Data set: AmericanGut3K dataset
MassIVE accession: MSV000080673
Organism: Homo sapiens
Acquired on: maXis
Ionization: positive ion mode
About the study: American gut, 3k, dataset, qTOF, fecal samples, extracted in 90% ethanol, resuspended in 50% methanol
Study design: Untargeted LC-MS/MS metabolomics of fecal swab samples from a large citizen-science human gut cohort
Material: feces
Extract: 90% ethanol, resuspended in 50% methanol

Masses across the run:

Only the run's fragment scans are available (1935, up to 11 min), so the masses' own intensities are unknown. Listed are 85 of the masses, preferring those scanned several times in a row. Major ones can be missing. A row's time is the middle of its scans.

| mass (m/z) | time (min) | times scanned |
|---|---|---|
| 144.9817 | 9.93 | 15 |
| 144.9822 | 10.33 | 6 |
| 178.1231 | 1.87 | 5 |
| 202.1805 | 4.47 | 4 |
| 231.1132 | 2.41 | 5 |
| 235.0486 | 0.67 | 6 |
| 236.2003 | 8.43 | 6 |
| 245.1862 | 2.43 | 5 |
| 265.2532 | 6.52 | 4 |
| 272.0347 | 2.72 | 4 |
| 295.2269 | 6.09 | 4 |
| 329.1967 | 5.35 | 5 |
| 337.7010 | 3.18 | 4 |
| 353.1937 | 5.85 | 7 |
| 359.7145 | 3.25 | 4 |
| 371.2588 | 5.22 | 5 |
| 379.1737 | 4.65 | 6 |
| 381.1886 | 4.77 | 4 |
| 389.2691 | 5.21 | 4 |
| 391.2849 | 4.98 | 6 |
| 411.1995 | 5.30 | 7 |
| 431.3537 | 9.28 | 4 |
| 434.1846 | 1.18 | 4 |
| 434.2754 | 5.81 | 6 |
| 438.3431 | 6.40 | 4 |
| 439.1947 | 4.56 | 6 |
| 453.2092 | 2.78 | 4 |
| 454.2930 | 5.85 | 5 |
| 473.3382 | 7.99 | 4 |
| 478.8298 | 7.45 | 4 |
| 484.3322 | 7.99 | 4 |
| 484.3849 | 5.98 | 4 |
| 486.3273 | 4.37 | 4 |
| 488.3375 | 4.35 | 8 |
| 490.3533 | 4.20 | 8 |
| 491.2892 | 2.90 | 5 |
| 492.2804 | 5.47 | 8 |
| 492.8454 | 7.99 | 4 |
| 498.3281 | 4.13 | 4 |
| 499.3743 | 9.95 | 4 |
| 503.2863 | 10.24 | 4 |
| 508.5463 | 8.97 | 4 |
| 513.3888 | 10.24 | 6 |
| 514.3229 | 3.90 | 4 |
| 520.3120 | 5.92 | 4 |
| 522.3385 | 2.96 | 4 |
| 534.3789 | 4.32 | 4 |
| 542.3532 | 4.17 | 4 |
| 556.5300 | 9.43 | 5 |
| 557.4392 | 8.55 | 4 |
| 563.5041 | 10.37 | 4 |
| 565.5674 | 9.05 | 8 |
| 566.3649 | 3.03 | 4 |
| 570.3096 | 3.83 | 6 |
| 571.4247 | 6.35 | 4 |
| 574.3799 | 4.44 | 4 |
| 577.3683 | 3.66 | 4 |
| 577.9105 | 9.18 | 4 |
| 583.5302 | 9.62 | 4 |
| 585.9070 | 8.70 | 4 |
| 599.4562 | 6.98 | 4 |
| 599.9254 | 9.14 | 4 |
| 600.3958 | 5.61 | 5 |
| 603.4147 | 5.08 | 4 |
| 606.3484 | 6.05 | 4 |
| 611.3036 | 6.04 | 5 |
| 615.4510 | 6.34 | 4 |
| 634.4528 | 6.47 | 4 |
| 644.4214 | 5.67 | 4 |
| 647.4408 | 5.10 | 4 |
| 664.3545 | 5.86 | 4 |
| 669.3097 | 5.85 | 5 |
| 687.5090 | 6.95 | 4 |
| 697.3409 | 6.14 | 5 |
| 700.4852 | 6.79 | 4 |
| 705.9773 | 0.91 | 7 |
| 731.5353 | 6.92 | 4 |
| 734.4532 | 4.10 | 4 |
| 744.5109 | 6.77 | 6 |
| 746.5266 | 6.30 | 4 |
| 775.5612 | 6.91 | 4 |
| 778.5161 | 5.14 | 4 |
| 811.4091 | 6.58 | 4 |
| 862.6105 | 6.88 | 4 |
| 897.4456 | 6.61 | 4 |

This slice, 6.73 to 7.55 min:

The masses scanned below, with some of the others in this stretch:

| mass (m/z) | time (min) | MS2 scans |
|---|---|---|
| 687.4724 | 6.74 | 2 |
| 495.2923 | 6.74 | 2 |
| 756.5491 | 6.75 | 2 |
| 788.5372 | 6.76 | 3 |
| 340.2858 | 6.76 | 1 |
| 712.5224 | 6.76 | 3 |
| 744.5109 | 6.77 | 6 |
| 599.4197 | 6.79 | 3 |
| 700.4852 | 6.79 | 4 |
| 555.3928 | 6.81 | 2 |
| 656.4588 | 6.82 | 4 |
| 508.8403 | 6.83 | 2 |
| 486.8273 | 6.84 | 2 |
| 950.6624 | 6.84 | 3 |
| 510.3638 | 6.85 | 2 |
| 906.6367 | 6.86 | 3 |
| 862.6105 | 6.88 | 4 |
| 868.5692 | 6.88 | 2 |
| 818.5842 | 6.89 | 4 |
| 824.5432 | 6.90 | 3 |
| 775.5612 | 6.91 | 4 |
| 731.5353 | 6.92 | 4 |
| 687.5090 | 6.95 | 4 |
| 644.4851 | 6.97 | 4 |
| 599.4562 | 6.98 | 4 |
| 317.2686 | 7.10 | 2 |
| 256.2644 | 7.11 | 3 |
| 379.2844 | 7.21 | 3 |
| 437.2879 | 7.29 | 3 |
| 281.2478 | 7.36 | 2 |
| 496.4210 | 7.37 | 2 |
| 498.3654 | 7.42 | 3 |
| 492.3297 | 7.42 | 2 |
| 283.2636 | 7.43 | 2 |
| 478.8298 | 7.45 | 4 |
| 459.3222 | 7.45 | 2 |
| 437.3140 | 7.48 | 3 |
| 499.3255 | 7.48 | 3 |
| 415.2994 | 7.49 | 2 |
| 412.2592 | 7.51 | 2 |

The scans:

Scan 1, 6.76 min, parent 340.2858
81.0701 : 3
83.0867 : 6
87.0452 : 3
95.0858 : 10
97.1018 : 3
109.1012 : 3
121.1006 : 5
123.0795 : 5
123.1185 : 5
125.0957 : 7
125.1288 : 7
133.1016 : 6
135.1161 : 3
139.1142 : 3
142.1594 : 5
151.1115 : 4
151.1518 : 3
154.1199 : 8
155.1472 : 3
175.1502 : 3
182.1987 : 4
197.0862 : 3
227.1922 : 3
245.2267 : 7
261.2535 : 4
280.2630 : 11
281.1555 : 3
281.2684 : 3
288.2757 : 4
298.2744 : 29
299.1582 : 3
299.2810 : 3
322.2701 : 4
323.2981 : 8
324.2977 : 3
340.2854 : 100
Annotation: The ion is C20H38NO3+. Confidence 0.92.
Peak assignments:
- 81.0701 C6H9+
- 95.0858 C7H11+
- 97.1018 C7H13+
- 109.1012 C8H13+
- 121.1006 C9H13+
- 123.0795 C8H11O+
- 125.0957 C8H13O+
- 135.1161 C10H15+
- 142.1594 C9H20N+
- 151.1115 C10H15O+
- 245.2267 C18H29+
- 280.2630 C18H34NO+ loss of C2H4O2
- 298.2744 C18H36NO2+ loss of C2H2O
- 340.2854 precursor

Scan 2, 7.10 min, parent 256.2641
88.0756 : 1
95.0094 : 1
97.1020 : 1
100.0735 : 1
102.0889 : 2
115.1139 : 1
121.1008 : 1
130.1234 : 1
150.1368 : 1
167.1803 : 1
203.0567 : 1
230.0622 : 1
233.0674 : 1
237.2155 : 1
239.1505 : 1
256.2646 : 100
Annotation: Likely formula C16H33NO ([M+H]+, ion C16H34NO+).

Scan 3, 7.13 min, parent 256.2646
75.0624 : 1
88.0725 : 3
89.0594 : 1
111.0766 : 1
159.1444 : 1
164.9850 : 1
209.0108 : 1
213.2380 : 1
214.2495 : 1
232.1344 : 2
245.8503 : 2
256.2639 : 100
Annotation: The ion is C16H34NO+. This scan alone may not settle the call.

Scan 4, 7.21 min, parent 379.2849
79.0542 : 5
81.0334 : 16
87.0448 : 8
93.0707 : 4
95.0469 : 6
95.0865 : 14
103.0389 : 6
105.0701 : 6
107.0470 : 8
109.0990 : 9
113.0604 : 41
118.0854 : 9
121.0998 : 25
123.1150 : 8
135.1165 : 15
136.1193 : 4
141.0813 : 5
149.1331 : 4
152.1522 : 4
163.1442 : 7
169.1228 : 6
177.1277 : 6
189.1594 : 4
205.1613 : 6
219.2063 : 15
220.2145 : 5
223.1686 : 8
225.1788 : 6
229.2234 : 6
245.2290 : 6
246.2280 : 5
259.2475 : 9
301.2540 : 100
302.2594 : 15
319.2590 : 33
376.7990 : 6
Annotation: The ion is C23H39O4+. This scan alone may not settle the call.

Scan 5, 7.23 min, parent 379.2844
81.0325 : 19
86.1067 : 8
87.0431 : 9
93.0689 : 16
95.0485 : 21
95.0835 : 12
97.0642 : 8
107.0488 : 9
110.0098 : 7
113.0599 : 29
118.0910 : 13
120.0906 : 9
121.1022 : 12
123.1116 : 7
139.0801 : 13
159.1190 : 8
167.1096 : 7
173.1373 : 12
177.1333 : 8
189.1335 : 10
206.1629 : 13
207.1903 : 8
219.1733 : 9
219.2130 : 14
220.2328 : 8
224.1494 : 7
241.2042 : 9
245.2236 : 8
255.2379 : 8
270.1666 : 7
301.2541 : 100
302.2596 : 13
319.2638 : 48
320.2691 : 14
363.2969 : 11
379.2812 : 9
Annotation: The ion is C23H39O4+.

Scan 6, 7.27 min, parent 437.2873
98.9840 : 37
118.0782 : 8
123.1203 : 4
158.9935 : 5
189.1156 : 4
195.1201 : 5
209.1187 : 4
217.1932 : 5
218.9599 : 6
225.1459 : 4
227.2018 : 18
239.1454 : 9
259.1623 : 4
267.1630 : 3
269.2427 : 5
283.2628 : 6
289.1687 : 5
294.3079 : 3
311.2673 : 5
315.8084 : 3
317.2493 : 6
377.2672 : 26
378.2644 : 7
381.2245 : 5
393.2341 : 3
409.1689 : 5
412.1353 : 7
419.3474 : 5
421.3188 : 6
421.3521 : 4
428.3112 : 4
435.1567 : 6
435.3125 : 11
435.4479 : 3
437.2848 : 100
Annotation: Mass differences fit C4H8 to 381.2245, C2H4O2 to 377.2672.

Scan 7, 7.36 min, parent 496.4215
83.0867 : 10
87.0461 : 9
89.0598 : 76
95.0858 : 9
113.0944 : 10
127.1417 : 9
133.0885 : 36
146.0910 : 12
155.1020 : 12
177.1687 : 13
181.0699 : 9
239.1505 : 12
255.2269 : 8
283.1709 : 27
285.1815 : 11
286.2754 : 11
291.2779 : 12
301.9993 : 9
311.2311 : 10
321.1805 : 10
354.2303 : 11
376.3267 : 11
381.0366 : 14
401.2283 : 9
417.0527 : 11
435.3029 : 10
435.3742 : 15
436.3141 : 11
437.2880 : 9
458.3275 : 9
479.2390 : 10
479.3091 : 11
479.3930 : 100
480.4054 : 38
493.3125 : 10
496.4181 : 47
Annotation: Best ion formula, uncertain: C26H58NO7+.

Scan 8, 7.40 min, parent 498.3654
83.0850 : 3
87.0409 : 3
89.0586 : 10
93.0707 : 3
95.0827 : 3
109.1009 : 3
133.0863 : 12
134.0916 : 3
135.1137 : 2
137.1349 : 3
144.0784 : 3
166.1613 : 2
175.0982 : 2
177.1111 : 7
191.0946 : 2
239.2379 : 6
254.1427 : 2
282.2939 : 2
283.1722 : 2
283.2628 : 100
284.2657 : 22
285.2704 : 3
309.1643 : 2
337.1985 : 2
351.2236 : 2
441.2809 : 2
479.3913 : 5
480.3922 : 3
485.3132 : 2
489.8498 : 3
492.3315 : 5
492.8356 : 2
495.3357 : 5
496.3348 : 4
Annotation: Best ion formula, uncertain: C32H49O4+. The selected precursor is its M+1 isotope peak. Confidence 0.59.

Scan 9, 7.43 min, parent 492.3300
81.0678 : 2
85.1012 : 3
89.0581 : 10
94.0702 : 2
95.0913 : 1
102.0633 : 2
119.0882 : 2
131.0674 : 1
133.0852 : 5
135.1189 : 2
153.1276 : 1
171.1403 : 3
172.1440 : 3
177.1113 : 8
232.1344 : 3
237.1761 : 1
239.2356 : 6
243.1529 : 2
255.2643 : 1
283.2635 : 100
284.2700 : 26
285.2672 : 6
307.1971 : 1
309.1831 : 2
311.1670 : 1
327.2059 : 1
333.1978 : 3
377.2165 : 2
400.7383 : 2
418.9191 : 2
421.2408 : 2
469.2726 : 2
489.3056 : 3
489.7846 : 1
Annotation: Best ion formula, uncertain: C28H46NO6+. This scan alone may not settle the call. Confidence 0.63.
Peak assignments:
- 239.2356 C16H31O+
- 283.2635 C18H35O2+

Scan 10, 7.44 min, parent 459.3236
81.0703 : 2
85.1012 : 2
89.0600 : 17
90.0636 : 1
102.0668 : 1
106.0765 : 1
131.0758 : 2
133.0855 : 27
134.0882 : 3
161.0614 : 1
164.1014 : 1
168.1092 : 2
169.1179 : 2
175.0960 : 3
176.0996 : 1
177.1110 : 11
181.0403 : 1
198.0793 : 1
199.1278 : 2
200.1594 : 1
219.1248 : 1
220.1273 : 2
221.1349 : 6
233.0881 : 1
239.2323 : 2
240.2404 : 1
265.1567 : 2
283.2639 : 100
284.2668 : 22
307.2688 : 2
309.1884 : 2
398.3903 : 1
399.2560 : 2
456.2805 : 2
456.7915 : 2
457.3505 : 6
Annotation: Best ion formula, uncertain: C27H43N2O4+. This scan alone may not settle the call. Confidence 0.67.
Peak assignments:
- 283.2639 C18H35O2+

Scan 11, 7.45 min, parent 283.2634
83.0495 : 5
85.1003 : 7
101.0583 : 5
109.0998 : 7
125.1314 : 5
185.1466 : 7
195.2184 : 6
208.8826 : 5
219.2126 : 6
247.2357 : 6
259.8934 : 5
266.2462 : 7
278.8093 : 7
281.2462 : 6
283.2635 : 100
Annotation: Likely formula C18H34O2 ([M+H]+, ion C18H35O2+).

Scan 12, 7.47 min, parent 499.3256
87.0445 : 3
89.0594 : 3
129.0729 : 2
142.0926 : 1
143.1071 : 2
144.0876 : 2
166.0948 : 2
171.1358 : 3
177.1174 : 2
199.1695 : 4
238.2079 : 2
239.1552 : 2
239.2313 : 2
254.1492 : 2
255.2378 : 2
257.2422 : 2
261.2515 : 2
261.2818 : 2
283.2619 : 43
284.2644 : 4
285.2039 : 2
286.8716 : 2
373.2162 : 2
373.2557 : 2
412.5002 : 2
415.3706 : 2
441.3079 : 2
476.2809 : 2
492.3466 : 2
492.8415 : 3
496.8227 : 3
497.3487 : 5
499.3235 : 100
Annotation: Small ions: 89.0594 C4H9O2+, 87.0445 C4H7O2+.

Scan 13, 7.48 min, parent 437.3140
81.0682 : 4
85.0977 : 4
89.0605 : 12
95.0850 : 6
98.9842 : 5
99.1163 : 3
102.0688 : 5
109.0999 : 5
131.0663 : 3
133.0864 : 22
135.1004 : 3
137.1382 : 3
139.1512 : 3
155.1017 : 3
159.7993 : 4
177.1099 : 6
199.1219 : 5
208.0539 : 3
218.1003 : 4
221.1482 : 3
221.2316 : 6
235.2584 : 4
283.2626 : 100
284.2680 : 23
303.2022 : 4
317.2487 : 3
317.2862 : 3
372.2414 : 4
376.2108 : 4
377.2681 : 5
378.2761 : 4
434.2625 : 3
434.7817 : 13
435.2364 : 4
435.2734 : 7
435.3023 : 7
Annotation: Small ions: 95.0850 C7H11+, 89.0605 C4H9O2+.

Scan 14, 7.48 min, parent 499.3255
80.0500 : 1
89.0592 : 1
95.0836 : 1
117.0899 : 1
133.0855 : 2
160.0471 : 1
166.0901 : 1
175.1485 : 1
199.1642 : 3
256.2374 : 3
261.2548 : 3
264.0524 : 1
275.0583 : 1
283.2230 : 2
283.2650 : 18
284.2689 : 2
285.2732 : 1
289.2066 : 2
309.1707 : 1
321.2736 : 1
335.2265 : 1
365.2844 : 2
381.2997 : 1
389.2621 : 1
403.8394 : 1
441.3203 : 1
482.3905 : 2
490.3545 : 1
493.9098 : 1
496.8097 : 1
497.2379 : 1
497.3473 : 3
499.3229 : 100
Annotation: Small ions: 89.0592 C4H9O2+, 80.0500 C5H6N+.

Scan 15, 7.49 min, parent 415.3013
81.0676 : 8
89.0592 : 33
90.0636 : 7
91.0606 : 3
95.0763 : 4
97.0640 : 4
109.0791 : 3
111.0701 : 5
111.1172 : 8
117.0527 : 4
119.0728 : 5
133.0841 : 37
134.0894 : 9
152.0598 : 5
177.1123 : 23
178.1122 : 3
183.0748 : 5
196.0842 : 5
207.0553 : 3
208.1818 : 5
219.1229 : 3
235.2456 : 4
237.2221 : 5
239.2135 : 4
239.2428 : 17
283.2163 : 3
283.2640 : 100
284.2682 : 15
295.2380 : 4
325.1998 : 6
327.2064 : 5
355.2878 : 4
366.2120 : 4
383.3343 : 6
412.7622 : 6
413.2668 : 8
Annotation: Small ions: 111.1172 C8H15+, 89.0592 C4H9O2+. Commonly read as 89.0592 (polyethylene glycol unit), though other structures fit.

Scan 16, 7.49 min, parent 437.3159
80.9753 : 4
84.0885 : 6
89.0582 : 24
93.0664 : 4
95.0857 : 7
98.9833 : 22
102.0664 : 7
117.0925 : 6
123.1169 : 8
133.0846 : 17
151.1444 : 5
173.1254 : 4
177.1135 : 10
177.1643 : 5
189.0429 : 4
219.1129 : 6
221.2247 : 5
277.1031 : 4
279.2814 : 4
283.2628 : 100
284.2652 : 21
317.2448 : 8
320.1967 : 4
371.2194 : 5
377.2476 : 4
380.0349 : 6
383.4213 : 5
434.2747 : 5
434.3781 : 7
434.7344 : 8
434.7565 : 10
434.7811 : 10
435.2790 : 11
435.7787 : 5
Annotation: Small ions: 123.1169 C9H15+, 95.0857 C7H11+.

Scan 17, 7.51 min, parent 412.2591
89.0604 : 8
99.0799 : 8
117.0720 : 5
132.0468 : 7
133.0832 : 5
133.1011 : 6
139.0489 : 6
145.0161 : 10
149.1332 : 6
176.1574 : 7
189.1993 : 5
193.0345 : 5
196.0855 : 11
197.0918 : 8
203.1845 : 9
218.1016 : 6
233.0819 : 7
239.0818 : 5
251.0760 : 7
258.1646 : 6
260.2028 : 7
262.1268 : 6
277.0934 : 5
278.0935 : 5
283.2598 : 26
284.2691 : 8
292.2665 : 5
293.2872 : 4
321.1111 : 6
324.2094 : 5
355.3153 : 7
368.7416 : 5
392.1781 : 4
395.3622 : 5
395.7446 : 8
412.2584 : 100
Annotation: Small ions: 89.0604 C4H9O2+. Commonly read as 89.0604 (polyethylene glycol unit), though other structures fit.

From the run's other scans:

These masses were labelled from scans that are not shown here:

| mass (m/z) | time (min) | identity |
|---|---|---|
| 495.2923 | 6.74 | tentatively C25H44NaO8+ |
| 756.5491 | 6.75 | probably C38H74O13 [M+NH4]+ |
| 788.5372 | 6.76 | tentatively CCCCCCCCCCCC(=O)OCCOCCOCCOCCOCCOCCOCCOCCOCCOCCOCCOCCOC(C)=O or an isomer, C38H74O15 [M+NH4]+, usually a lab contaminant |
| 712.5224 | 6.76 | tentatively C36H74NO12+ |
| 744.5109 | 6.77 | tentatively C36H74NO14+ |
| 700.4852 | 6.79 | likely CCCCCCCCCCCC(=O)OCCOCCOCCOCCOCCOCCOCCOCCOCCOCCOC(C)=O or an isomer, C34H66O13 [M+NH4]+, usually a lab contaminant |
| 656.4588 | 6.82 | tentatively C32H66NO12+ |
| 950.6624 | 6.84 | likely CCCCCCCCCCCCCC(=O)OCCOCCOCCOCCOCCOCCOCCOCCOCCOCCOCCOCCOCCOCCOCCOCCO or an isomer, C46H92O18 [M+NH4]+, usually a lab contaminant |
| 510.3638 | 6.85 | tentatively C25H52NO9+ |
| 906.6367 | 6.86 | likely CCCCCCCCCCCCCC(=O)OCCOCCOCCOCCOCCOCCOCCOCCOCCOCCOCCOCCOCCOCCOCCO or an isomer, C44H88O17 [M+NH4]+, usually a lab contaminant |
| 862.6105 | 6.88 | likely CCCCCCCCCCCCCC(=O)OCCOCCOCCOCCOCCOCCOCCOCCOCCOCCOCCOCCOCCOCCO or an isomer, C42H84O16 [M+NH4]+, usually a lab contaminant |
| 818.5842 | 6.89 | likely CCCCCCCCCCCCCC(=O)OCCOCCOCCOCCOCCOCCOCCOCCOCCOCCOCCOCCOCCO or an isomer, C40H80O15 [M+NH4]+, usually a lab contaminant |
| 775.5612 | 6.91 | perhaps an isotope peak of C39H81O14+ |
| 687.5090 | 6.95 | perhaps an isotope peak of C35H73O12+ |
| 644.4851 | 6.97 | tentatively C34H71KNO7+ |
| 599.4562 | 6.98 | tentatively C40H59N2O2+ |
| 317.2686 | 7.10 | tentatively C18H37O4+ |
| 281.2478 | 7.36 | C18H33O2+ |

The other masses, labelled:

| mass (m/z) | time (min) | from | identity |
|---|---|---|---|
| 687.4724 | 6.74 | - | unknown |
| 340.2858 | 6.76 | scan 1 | C20H38NO3+ |
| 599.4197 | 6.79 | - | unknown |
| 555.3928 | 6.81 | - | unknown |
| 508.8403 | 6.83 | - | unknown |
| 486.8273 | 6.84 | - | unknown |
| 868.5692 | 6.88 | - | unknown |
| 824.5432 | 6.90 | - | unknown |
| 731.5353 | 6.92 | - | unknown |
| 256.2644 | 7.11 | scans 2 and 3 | probably C16H33NO [M+H]+ |
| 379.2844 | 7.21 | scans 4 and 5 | probably C23H39O4+ |
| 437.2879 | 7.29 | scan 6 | unknown |
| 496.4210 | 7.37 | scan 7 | tentatively C26H58NO7+ |
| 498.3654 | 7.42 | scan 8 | perhaps an isotope peak of C32H49O4+ |
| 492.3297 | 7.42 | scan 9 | tentatively C28H46NO6+ |
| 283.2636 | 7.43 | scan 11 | probably C18H34O2 [M+H]+ |
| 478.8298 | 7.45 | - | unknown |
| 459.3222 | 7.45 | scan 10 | tentatively C27H43N2O4+ |
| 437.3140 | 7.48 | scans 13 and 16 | unknown |
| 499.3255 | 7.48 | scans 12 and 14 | unknown |
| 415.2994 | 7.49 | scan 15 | unknown |
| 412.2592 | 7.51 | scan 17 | unknown |